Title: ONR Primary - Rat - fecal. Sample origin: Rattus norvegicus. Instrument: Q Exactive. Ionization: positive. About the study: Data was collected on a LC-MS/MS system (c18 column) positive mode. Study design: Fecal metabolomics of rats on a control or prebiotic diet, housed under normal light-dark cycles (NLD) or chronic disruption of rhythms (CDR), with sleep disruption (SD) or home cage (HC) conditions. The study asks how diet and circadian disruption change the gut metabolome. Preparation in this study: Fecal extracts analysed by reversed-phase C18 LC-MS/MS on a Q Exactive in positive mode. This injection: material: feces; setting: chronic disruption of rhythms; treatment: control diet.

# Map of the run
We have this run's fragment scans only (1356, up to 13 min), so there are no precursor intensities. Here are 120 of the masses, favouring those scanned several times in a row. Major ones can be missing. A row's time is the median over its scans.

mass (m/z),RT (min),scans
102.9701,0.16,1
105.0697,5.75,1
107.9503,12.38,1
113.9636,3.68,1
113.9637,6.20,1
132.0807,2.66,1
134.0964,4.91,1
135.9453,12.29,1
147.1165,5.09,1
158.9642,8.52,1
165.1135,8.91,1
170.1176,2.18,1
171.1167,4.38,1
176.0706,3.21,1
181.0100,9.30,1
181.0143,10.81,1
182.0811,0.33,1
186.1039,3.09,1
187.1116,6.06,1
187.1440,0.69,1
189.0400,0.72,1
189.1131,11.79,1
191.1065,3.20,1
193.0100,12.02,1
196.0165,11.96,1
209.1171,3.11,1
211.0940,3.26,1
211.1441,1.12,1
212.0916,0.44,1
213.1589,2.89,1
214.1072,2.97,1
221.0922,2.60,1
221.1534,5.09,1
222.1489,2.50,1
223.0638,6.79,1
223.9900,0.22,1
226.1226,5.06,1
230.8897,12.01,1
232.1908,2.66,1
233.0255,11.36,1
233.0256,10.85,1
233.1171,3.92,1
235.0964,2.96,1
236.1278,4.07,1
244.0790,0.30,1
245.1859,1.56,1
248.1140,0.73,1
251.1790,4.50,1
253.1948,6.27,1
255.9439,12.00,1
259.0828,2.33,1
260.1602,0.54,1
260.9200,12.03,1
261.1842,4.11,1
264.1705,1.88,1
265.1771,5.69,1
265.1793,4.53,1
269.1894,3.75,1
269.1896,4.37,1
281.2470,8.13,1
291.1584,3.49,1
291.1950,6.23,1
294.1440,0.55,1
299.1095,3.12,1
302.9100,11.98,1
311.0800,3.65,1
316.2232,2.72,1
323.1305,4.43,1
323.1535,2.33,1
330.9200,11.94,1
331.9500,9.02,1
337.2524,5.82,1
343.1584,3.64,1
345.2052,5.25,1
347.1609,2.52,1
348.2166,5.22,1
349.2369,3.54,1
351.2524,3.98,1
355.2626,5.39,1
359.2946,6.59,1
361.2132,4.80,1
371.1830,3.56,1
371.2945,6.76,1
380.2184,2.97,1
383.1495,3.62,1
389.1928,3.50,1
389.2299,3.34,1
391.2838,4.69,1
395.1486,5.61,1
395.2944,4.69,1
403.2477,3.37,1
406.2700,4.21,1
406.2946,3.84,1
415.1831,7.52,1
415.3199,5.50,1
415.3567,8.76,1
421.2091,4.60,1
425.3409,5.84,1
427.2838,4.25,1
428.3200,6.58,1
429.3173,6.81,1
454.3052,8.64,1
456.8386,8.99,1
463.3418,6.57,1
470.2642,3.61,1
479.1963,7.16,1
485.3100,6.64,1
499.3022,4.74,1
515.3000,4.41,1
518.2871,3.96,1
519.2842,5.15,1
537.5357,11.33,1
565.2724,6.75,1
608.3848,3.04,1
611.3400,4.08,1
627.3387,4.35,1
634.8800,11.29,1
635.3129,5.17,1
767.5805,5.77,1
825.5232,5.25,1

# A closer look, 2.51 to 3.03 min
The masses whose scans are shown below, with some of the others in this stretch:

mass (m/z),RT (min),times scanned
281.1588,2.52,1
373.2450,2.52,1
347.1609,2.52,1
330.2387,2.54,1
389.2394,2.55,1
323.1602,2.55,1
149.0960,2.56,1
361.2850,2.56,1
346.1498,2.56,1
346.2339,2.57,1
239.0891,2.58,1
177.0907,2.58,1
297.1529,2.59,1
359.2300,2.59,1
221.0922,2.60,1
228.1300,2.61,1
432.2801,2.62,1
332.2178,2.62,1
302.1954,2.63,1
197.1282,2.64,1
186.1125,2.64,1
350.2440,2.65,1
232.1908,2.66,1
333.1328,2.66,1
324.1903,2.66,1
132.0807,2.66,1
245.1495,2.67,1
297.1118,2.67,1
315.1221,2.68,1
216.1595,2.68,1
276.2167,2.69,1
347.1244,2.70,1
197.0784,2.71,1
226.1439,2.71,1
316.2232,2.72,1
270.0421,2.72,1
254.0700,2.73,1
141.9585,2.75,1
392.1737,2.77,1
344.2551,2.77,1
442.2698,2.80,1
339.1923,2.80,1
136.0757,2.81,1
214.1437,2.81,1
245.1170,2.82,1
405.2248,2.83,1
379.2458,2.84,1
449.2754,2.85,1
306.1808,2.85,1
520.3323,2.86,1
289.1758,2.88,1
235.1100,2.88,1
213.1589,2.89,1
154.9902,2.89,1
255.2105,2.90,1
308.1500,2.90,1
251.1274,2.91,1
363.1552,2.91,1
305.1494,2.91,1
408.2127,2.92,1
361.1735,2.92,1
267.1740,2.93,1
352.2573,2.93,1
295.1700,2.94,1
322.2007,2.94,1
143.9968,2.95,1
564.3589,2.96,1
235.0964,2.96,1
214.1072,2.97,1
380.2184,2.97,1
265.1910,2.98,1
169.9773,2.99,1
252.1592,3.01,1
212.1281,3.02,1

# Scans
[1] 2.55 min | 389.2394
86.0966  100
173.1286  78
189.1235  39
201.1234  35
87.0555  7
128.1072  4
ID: C17H33N4O6+; most likely C17H32N4O6 as [M+H]+. No structure assigned. Confidence 0.98. Class: Polypeptides.
Assigned peaks: m/z 86.0966 C5H12N+; m/z 87.0555 C3H7N2O+; m/z 173.1286 C8H17N2O2+; m/z 189.1235 C8H17N2O3+; m/z 201.1234 C9H17N2O3+
Possible structures for C17H32N4O6 [M+H]+ (probability): CC(C)CC(NC(=O)C(N)CO)C(=O)NC(CC(C)C)C(=O)NCC(=O)O (in silico) 0.12; CCC(C)C(NC(=O)C(N)CO)C(=O)NC(CC(C)C)C(=O)NCC(=O)O (in silico) 0.03; not listed 0.85

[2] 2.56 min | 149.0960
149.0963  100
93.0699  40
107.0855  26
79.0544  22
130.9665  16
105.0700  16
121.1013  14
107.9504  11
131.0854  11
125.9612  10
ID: Composition C10H13O+; not identified further. Confidence 1.00.
Assigned peaks: m/z 79.0544 C6H7+ (loss of C4H6O); m/z 93.0699 C7H9+ (loss of C3H4O); m/z 105.0700 C8H9+ (loss of C2H4O); m/z 107.0855 C8H11+ (loss of C2H2O); m/z 121.1013 C9H13+ (loss of CO); m/z 131.0854 C10H11+ (loss of H2O); m/z 149.0963 C10H13O+ (precursor)

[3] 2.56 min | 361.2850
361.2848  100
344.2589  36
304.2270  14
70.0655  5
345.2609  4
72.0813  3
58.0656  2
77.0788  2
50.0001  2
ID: C22H37N2O2+; most likely C22H36N2O2 as [M+H]+. No structure assigned. Confidence 0.81.
Assigned peaks: m/z 58.0656 C3H8N+; m/z 70.0655 C4H8N+; m/z 72.0813 C4H10N+; m/z 304.2270 C19H30NO2+ (loss of C3H7N); m/z 344.2589 C22H34NO2+ (loss of NH3); m/z 361.2848 C22H37N2O2+ (precursor)
Possible structures for C22H36N2O2 [M+H]+ (probability): CC12CCC3C(CC(O)C4CC(=NCCCN)CCC43C)C1CCC2=O (in silico) 0.16; CC12CCC3C(CCC4CC(=NOCCCN)CCC43C)C1CCC2=O 0.07; CC1=C2CC3C(CC2(C)CCC1)OC(=O)C3CN(C)C1CCN(C)CC1 0.05; not listed 0.72

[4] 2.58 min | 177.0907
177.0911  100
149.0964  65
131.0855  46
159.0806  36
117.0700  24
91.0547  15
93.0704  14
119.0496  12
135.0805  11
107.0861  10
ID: C11H13O2+; most likely C11H12O2 as [M+H]+. No structure assigned. Confidence 0.84.
Assigned peaks: m/z 91.0547 C7H7+ (loss of C4H6O2); m/z 93.0704 C7H9+ (loss of C4H4O2); m/z 107.0861 C8H11+ (loss of C3H2O2); m/z 117.0700 C9H9+ (loss of C2H4O2); m/z 119.0496 C8H7O+ (loss of C3H6O); m/z 131.0855 C10H11+ (loss of CH2O2); m/z 135.0805 C9H11O+ (loss of C2H2O); m/z 149.0964 C10H13O+ (loss of CO); m/z 159.0806 C11H11O+ (loss of H2O); m/z 177.0911 C11H13O2+ (precursor)
Possible structures for C11H12O2 [M+H]+ (probability): tetracyclo[6.3.0.02,6.05,9]undecane-3,11-dione, O=C1CC2C3CC(=O)C4C3CC2C14 0.06; 2,3a,5,6,7,7a-hexahydro-1H-cyclopenta[a]pentalene-3,4-dione, O=C1CCC2=C1C1C(=O)CCC1C2 0.04; not listed 0.90

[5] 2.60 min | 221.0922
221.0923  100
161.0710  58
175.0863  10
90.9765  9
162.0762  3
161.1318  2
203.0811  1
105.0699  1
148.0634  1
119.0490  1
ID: C11H13N2O3+; most likely C11H12N2O3 as [M+H]+. No structure assigned. Confidence 0.97.
Assigned peaks: m/z 161.0710 C9H9N2O+ (loss of C2H4O2); m/z 175.0863 C10H11N2O+ (loss of CH2O2); m/z 221.0923 C11H13N2O3+ (precursor)

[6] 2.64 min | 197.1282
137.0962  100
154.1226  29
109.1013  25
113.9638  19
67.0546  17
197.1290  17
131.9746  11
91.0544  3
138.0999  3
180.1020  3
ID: Composition C10H17N2O2+; not identified further. Confidence 0.97.
Assigned peaks: m/z 67.0546 C5H7+; m/z 109.1013 C8H13+ (loss of C2H4N2O2); m/z 137.0962 C9H13O+ (loss of CH4N2O); m/z 154.1226 C9H16NO+ (loss of HNCO); m/z 197.1290 C10H17N2O2+ (precursor)

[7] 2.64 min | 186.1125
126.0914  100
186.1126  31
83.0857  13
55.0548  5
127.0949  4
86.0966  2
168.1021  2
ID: Composition C9H16NO3+; not identified further. Confidence 0.99.
Assigned peaks: m/z 55.0548 C4H7+; m/z 83.0857 C6H11+; m/z 126.0914 C7H12NO+ (loss of C2H4O2); m/z 186.1126 C9H16NO3+ (precursor)

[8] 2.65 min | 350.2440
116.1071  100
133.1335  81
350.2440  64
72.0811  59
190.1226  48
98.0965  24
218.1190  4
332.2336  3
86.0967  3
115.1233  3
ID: C19H32N3O3+; most likely C19H31N3O3 as [M+H]+. No structure assigned. Confidence 0.96. Class: Carboxylic acids and derivatives.
Assigned peaks: m/z 72.0811 C4H10N+; m/z 98.0965 C6H12N+; m/z 116.1071 C6H14NO+; m/z 133.1335 C6H17N2O+; m/z 190.1226 C12H16NO+; m/z 350.2440 C19H32N3O3+ (precursor)

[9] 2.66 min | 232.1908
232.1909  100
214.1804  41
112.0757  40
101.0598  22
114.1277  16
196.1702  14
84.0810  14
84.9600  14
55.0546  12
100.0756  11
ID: C12H26NO3+; most likely C12H25NO3 as [M+H]+. No structure assigned. Confidence 0.96.
Assigned peaks: m/z 55.0546 C4H7+; m/z 84.0810 C5H10N+; m/z 100.0756 C5H10NO+; m/z 101.0598 C5H9O2+; m/z 112.0757 C6H10NO+; m/z 114.1277 C7H16N+; m/z 196.1702 C12H22NO+ (loss of 2 H2O); m/z 214.1804 C12H24NO2+ (loss of H2O); m/z 232.1909 C12H26NO3+ (precursor)

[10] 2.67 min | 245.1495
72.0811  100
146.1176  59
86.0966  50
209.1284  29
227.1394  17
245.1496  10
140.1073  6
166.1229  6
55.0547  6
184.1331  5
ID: Composition C11H21N2O4+; not identified further. Confidence 0.99. Class: Carboxylic acids and derivatives.
Assigned peaks: m/z 55.0547 C4H7+; m/z 72.0811 C4H10N+; m/z 86.0966 C5H12N+; m/z 140.1073 C8H14NO+; m/z 146.1176 C7H16NO2+ (loss of C4H5NO2); m/z 166.1229 C10H16NO+ (loss of CH5NO3); m/z 184.1331 C10H18NO2+ (loss of CH3NO2); m/z 209.1284 C11H17N2O2+ (loss of 2 H2O); m/z 227.1394 C11H19N2O3+ (loss of H2O); m/z 245.1496 C11H21N2O4+ (precursor)

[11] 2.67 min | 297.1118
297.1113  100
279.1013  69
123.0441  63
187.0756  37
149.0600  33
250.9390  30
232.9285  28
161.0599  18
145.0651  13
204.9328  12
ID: Composition C18H17O4+; not identified further. Confidence 1.00.
Assigned peaks: m/z 123.0441 C7H7O2+; m/z 145.0651 C10H9O+; m/z 149.0600 C9H9O2+; m/z 161.0599 C10H9O2+; m/z 187.0756 C12H11O2+; m/z 279.1013 C18H15O3+ (loss of H2O); m/z 297.1113 C18H17O4+ (precursor)

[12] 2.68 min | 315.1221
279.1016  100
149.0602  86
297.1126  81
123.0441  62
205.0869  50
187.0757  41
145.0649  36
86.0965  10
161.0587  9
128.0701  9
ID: C18H19O5+ fits the precursor's mass; [M+H]+ of C18H18O5. Structure not assigned.
Assigned peaks: m/z 123.0441 C7H7O2+; m/z 145.0649 C10H9O+; m/z 149.0602 C9H9O2+; m/z 187.0757 C12H11O2+; m/z 205.0869 C12H13O3+; m/z 279.1016 C18H15O3+ (loss of 2 H2O); m/z 297.1126 C18H17O4+ (loss of H2O)

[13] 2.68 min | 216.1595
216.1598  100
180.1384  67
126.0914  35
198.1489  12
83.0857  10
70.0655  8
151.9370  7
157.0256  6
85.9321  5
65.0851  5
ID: Composition C11H22NO3+; not identified further. Confidence 1.00.
Assigned peaks: m/z 70.0655 C4H8N+; m/z 83.0857 C6H11+; m/z 126.0914 C7H12NO+ (loss of C4H10O2); m/z 180.1384 C11H18NO+ (loss of 2 H2O); m/z 198.1489 C11H20NO2+ (loss of H2O); m/z 216.1598 C11H22NO3+ (precursor)

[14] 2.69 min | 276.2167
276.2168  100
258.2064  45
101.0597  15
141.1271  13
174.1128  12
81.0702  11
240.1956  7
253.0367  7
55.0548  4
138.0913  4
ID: C14H30NO4+; most likely C14H29NO4 as [M+H]+. No structure assigned. Confidence 0.94.
Assigned peaks: m/z 55.0548 C4H7+; m/z 81.0702 C6H9+; m/z 101.0597 C5H9O2+; m/z 138.0913 C8H12NO+; m/z 141.1271 C9H17O+; m/z 174.1128 C8H16NO3+; m/z 240.1956 C14H26NO2+ (loss of 2 H2O); m/z 258.2064 C14H28NO3+ (loss of H2O); m/z 276.2168 C14H30NO4+ (precursor)

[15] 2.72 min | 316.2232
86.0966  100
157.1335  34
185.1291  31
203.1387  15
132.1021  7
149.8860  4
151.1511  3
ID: C15H30N3O4+; most likely C15H29N3O4 as [M+H]+. No structure assigned. Confidence 1.00.
Assigned peaks: m/z 86.0966 C5H12N+; m/z 132.1021 C6H14NO2+; m/z 157.1335 C8H17N2O+; m/z 185.1291 C9H17N2O2+; m/z 203.1387 C9H19N2O3+
Possible structures for C15H29N3O4 [M+H]+ (probability): Leu-Ala-Leu, CC(C)CC(N)C(=O)NC(C)C(=O)NC(CC(C)C)C(=O)O 0.13; not listed 0.87

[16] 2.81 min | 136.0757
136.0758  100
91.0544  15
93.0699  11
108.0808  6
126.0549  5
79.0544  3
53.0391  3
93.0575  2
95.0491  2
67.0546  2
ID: Composition C8H10NO+; not identified further. Confidence 1.00.
Assigned peaks: m/z 53.0391 C4H5+ (loss of C4H5NO); m/z 67.0546 C5H7+ (loss of C3H3NO); m/z 79.0544 C6H7+ (loss of C2H3NO); m/z 91.0544 C7H7+ (loss of CH3NO); m/z 93.0699 C7H9+ (loss of HNCO); m/z 95.0491 C6H7O+ (loss of C2H3N); m/z 108.0808 C7H10N+ (loss of CO); m/z 136.0758 C8H10NO+ (precursor)

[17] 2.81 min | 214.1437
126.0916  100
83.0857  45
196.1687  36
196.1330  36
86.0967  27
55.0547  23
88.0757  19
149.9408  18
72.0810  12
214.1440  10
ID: Composition C11H20NO3+; not identified further. Confidence 1.00.
Assigned peaks: m/z 55.0547 C4H7+; m/z 72.0810 C4H10N+; m/z 83.0857 C6H11+; m/z 86.0967 C5H12N+; m/z 88.0757 C4H10NO+; m/z 126.0916 C7H12NO+ (loss of C4H8O2); m/z 196.1330 C11H18NO2+ (loss of H2O); m/z 214.1440 C11H20NO3+ (precursor)

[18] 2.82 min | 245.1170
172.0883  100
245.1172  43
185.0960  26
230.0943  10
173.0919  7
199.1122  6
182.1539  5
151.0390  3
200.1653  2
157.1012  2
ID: Composition C15H17O3+; not identified further. Confidence 0.99.
Assigned peaks: m/z 172.0883 C12H12O+•; m/z 185.0960 C13H13O+ (loss of C2H4O2); m/z 199.1122 C14H15O+ (loss of CH2O2); m/z 230.0943 C14H14O3+•; m/z 245.1172 C15H17O3+ (precursor)

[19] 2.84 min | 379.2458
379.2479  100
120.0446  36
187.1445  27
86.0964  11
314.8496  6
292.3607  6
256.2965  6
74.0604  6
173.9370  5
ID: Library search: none. Formula: undetermined. By mass alone: 86.0964 C5H12N+, 74.0604 C3H8NO+.

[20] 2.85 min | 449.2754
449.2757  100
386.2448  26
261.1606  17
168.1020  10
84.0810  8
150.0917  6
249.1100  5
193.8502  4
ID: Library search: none. Tentative formulas, best first: C23H37N4O5+ 0.17. By mass alone: 150.0917 C9H12NO+, 84.0810 C5H10N+.

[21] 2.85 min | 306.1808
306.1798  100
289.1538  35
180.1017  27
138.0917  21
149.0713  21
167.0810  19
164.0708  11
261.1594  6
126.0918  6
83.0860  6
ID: Tentative composition C16H24N3O3+. Confidence 0.65.
Assigned peaks: m/z 83.0860 C6H11+; m/z 126.0918 C7H12NO+; m/z 138.0917 C8H12NO+; m/z 149.0713 C8H9N2O+; m/z 164.0708 C9H10NO2+; m/z 167.0810 C8H11N2O2+; m/z 180.1017 C10H14NO2+; m/z 261.1594 C15H21N2O2+ (loss of CH3NO); m/z 289.1538 C16H21N2O3+ (loss of NH3); m/z 306.1798 C16H24N3O3+ (precursor)

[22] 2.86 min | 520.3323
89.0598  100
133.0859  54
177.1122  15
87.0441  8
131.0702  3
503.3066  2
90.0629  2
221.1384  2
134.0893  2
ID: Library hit: undecaethylene glycol; C22H46O12; [M+NH4]+; O(CCOCCOCCOCCO)CCOCCOCCOCCOCCOCCOCCO. (Organic oxygen compounds > Organooxygen compounds).
Assigned peaks: m/z 87.0441 C4H7O2+; m/z 89.0598 C4H9O2+ from *CCOCCO; m/z 131.0702 C6H11O3+; m/z 133.0859 C6H13O3+ from *CCOCCOCCO; m/z 177.1122 C8H17O4+ from *CCOCCOCCOCCO; m/z 221.1384 C10H21O5+ from *CCOCCOCCOCCOCCO; m/z 503.3066 C22H47O12+ (loss of NH3)

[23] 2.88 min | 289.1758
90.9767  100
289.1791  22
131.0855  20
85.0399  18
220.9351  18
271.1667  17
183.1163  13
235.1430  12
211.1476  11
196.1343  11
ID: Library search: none. Formula: undetermined. Losses from the precursor: H2O to 271.1667. By mass alone: 85.0399 C3H5N2O+.

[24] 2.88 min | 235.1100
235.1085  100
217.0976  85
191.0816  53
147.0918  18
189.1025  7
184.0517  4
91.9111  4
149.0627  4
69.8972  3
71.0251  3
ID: C12H15N2O3+; most likely C12H14N2O3 as [M+H]+. No structure assigned. Confidence 0.86.
Assigned peaks: m/z 147.0918 C9H11N2+ (loss of C3H4O3); m/z 189.1025 C11H13N2O+ (loss of CH2O2); m/z 191.0816 C10H11N2O2+ (loss of C2H4O); m/z 217.0976 C12H13N2O2+ (loss of H2O); m/z 235.1085 C12H15N2O3+ (precursor)

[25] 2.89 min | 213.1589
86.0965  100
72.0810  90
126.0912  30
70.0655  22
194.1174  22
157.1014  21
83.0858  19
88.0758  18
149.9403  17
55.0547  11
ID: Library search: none. Tentative formulas, best first: C11H21N2O2+ 0.40. By mass alone: 126.0912 C7H12NO+, 88.0758 C4H10NO+, 86.0965 C5H12N+, 83.0858 C6H11+, 72.0810 C4H10N+, 70.0655 C4H8N+, 55.0547 C4H7+.

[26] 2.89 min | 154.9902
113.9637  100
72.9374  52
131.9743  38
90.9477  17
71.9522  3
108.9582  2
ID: Likely inorganic or metal-containing ion. Confidence 0.80.

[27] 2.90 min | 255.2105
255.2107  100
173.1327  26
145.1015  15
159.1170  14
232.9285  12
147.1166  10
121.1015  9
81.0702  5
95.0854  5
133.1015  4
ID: Composition C19H27+; not identified further. Confidence 1.00.
Assigned peaks: m/z 81.0702 C6H9+; m/z 95.0854 C7H11+; m/z 121.1015 C9H13+; m/z 133.1015 C10H13+; m/z 145.1015 C11H13+; m/z 147.1166 C11H15+; m/z 159.1170 C12H15+ (loss of C7H12); m/z 173.1327 C13H17+ (loss of C6H10); m/z 255.2107 C19H27+ (precursor)
Possible structures for C19H30O2 [M+H-2H2O]+ (probability): CC12C=CCC1C1C(O)CC3CC(O)CCC3(C)C1CC2 0.08; CC12C=CC3C(CCC4CC(O)CCC43C)C1CCC2O 0.05; Cetadiol, CC12CCC3C(CC=C4CC(O)CCC43C)C1CC(O)C2 0.03; not listed 0.84

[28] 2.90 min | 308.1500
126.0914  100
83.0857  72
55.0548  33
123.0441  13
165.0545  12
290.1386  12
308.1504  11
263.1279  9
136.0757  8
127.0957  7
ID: Composition C16H22NO5+; not identified further. Confidence 0.94.
Assigned peaks: m/z 55.0548 C4H7+; m/z 83.0857 C6H11+; m/z 123.0441 C7H7O2+; m/z 126.0914 C7H12NO+; m/z 136.0757 C8H10NO+; m/z 165.0545 C9H9O3+; m/z 263.1279 C15H19O4+ (loss of CH3NO); m/z 290.1386 C16H20NO4+ (loss of H2O); m/z 308.1504 C16H22NO5+ (precursor)

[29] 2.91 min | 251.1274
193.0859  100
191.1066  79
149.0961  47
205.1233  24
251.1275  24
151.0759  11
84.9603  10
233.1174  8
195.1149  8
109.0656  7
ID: C14H19O4+; most likely C14H18O4 as [M+H]+. No structure assigned. Confidence 0.94.
Assigned peaks: m/z 109.0656 C7H9O+; m/z 149.0961 C10H13O+; m/z 151.0759 C9H11O2+; m/z 191.1066 C12H15O2+ (loss of C2H4O2); m/z 193.0859 C11H13O3+ (loss of C3H6O); m/z 205.1233 C13H17O2+ (loss of CH2O2); m/z 233.1174 C14H17O3+ (loss of H2O); m/z 251.1275 C14H19O4+ (precursor)

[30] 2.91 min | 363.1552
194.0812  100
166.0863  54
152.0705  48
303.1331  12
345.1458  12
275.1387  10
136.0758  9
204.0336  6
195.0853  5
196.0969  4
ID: Tentative composition C18H23N2O6+. Confidence 0.50.
Assigned peaks: m/z 136.0758 C8H10NO+; m/z 152.0705 C8H10NO2+; m/z 166.0863 C9H12NO2+; m/z 194.0812 C10H12NO3+; m/z 275.1387 C15H19N2O3+ (loss of C3H4O3); m/z 303.1331 C16H19N2O4+ (loss of C2H4O2); m/z 345.1458 C18H21N2O5+ (loss of H2O)

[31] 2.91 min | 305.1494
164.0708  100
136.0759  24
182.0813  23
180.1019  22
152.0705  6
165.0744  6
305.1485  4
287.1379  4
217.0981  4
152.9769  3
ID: Composition C16H21N2O4+; not identified further. Confidence 1.00. Class: Pyridines and derivatives.
Assigned peaks: m/z 136.0759 C8H10NO+; m/z 152.0705 C8H10NO2+; m/z 164.0708 C9H10NO2+; m/z 180.1019 C10H14NO2+; m/z 182.0813 C9H12NO3+; m/z 287.1379 C16H19N2O3+ (loss of H2O); m/z 305.1485 C16H21N2O4+ (precursor)

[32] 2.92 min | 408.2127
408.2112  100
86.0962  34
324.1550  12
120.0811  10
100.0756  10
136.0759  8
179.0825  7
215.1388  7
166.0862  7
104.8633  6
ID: Tentative composition C20H30N3O6+. Confidence 0.55.
Assigned peaks: m/z 86.0962 C5H12N+; m/z 100.0756 C5H10NO+; m/z 120.0811 C8H10N+; m/z 136.0759 C8H10NO+; m/z 166.0862 C9H12NO2+; m/z 179.0825 C9H11N2O2+; m/z 215.1388 C10H19N2O3+; m/z 324.1550 C15H22N3O5+ (loss of C5H8O); m/z 408.2112 C20H30N3O6+ (precursor)
Possible structures for C20H29N3O6 [M+H]+ (probability): Leu-Glu-Phe, CC(C)CC(N)C(=O)NC(CCC(=O)O)C(=O)NC(Cc1ccccc1)C(=O)O 0.13; COC(=O)C(Cc1ccccc1)NC(=O)C(CC(C)C)NC(=O)C(CO)NC=O 0.05; not listed 0.82

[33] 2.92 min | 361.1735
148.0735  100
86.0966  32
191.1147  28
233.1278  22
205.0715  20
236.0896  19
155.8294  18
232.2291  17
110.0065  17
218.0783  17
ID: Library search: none. Tentative formulas, best first: C17H26N2NaO5+ 0.11. By mass alone: 86.0966 C5H12N+.

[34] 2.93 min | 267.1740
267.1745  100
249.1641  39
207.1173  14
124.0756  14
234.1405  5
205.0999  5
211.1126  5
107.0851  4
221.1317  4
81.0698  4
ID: Composition C19H23O+; not identified further. Confidence 0.99.
Assigned peaks: m/z 81.0698 C6H9+; m/z 107.0851 C8H11+; m/z 207.1173 C16H15+ (loss of C3H8O); m/z 211.1126 C15H15O+ (loss of C4H8); m/z 221.1317 C17H17+ (loss of C2H6O); m/z 234.1405 C18H18+•; m/z 249.1641 C19H21+ (loss of H2O); m/z 267.1745 C19H23O+ (precursor)

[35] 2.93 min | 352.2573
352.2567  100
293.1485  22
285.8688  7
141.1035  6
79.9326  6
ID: Tentative composition C17H35N3NaO3+. This ion alone may not settle the call.

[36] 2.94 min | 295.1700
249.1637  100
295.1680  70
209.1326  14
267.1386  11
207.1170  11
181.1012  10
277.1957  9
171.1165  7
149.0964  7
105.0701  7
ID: Composition C20H23O2+; not identified further. Confidence 1.00.
Assigned peaks: m/z 105.0701 C8H9+; m/z 149.0964 C10H13O+; m/z 171.1165 C13H15+; m/z 181.1012 C14H13+; m/z 207.1170 C16H15+ (loss of C4H8O2); m/z 209.1326 C16H17+ (loss of C4H6O2); m/z 249.1637 C19H21+ (loss of CH2O2); m/z 267.1386 C18H19O2+ (loss of C2H4); m/z 295.1680 C20H23O2+ (precursor)

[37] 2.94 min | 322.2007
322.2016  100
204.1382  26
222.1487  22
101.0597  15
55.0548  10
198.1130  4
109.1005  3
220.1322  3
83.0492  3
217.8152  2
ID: Composition C18H28NO4+; not identified further. Confidence 1.00.
Assigned peaks: m/z 55.0548 C4H7+; m/z 83.0492 C5H7O+; m/z 101.0597 C5H9O2+; m/z 109.1005 C8H13+; m/z 198.1130 C10H16NO3+; m/z 204.1382 C13H18NO+; m/z 222.1487 C13H20NO2+; m/z 322.2016 C18H28NO4+ (precursor)

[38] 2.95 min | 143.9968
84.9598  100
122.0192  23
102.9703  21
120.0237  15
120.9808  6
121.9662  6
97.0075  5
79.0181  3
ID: Likely inorganic or metal-containing ion. This scan alone may not settle the call. Confidence 0.78.

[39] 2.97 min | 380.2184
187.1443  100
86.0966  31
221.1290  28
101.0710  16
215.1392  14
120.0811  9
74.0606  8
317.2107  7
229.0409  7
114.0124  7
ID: C19H30N3O5+; most likely C19H29N3O5 as [M+H]+. No structure assigned. Confidence 0.95. Class: Polypeptides.
Assigned peaks: m/z 74.0606 C3H8NO+; m/z 86.0966 C5H12N+; m/z 101.0710 C4H9N2O+; m/z 120.0811 C8H10N+; m/z 187.1443 C9H19N2O2+; m/z 215.1392 C10H19N2O3+; m/z 221.1290 C12H17N2O2+
Possible structures for C19H29N3O5 [M+H]+ (probability): Thr-Phe-Ile, CCC(C)C(NC(=O)C(Cc1ccccc1)NC(=O)C(N)C(C)O)C(=O)O 0.16; Thr-Phe-Leu, CC(C)CC(NC(=O)C(Cc1ccccc1)NC(=O)C(N)C(C)O)C(=O)O 0.05; not listed 0.79

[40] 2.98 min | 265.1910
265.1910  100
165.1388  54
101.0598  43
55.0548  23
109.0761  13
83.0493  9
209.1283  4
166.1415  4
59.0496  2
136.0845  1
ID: Tentative composition C15H25N2O2+. Confidence 0.63.
Assigned peaks: m/z 55.0548 C4H7+; m/z 83.0493 C5H7O+; m/z 101.0598 C5H9O2+; m/z 109.0761 C6H9N2+; m/z 165.1388 C10H17N2+; m/z 209.1283 C11H17N2O2+ (loss of C4H8); m/z 265.1910 C15H25N2O2+ (precursor)

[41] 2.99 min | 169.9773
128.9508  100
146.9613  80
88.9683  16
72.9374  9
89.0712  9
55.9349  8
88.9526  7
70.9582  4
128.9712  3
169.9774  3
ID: Likely inorganic or metal-containing ion. Confidence 0.80.

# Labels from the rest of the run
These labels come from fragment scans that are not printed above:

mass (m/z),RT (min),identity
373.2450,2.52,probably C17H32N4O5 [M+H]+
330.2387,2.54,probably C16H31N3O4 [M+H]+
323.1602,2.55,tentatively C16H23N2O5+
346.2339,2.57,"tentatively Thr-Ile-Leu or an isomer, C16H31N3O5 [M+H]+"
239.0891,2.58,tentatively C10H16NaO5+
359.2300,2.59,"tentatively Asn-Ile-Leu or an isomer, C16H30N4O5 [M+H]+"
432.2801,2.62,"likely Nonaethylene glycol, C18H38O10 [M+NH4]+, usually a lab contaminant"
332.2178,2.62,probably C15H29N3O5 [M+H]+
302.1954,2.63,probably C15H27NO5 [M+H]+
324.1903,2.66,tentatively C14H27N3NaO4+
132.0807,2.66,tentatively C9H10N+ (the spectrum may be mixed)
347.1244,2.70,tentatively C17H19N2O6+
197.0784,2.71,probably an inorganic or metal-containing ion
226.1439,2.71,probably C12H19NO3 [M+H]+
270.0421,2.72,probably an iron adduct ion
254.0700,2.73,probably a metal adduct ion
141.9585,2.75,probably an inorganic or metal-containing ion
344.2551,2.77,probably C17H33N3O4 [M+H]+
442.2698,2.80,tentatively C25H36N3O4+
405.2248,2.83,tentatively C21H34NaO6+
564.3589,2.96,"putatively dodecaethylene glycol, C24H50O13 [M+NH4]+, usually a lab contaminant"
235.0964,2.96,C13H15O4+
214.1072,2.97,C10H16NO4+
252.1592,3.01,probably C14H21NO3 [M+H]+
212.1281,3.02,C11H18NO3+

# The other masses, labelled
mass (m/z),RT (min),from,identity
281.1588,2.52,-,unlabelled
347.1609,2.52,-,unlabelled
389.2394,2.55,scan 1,probably C17H32N4O6 [M+H]+
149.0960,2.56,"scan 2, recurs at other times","C10H13O+ (perhaps background, or a peak's tail)"
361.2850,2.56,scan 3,probably C22H36N2O2 [M+H]+
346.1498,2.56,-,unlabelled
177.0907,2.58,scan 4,probably C11H12O2 [M+H]+
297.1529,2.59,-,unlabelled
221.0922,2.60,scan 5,probably C11H12N2O3 [M+H]+
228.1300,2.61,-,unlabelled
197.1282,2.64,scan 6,C10H17N2O2+
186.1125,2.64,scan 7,C9H16NO3+
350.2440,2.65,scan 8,probably C19H31N3O3 [M+H]+
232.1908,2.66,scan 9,probably C12H25NO3 [M+H]+
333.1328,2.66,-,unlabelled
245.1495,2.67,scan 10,C11H21N2O4+
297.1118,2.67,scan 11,C18H17O4+
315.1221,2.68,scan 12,probably C18H18O5 [M+H]+
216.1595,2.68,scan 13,C11H22NO3+
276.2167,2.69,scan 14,probably C14H29NO4 [M+H]+
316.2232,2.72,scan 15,probably C15H29N3O4 [M+H]+
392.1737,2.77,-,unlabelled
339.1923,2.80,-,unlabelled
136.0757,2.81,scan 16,C8H10NO+
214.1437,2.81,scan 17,C11H20NO3+
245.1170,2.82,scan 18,C15H17O3+
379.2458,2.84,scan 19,unlabelled
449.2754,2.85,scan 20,unlabelled
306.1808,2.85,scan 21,tentatively C16H24N3O3+
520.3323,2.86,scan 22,"putatively undecaethylene glycol, C22H46O12 [M+NH4]+, usually a lab contaminant"
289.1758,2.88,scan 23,unlabelled
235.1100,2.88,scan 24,probably C12H14N2O3 [M+H]+
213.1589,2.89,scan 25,unlabelled
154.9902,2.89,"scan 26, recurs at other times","probably an inorganic or metal-containing ion (perhaps background, or a peak's tail)"
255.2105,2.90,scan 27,C19H27+
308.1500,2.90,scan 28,C16H22NO5+
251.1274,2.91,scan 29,probably C14H18O4 [M+H]+
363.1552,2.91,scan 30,tentatively C18H23N2O6+
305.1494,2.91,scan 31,C16H21N2O4+
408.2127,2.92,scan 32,tentatively C20H30N3O6+
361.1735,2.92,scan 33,unlabelled
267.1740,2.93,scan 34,C19H23O+
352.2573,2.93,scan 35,tentatively C17H35N3NaO3+
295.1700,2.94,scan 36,C20H23O2+
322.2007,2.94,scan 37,C18H28NO4+
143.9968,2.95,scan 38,probably an inorganic or metal-containing ion
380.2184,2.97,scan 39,probably C19H29N3O5 [M+H]+
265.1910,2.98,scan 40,tentatively C15H25N2O2+
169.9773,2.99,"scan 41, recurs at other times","probably an inorganic or metal-containing ion (perhaps background, or a peak's tail)"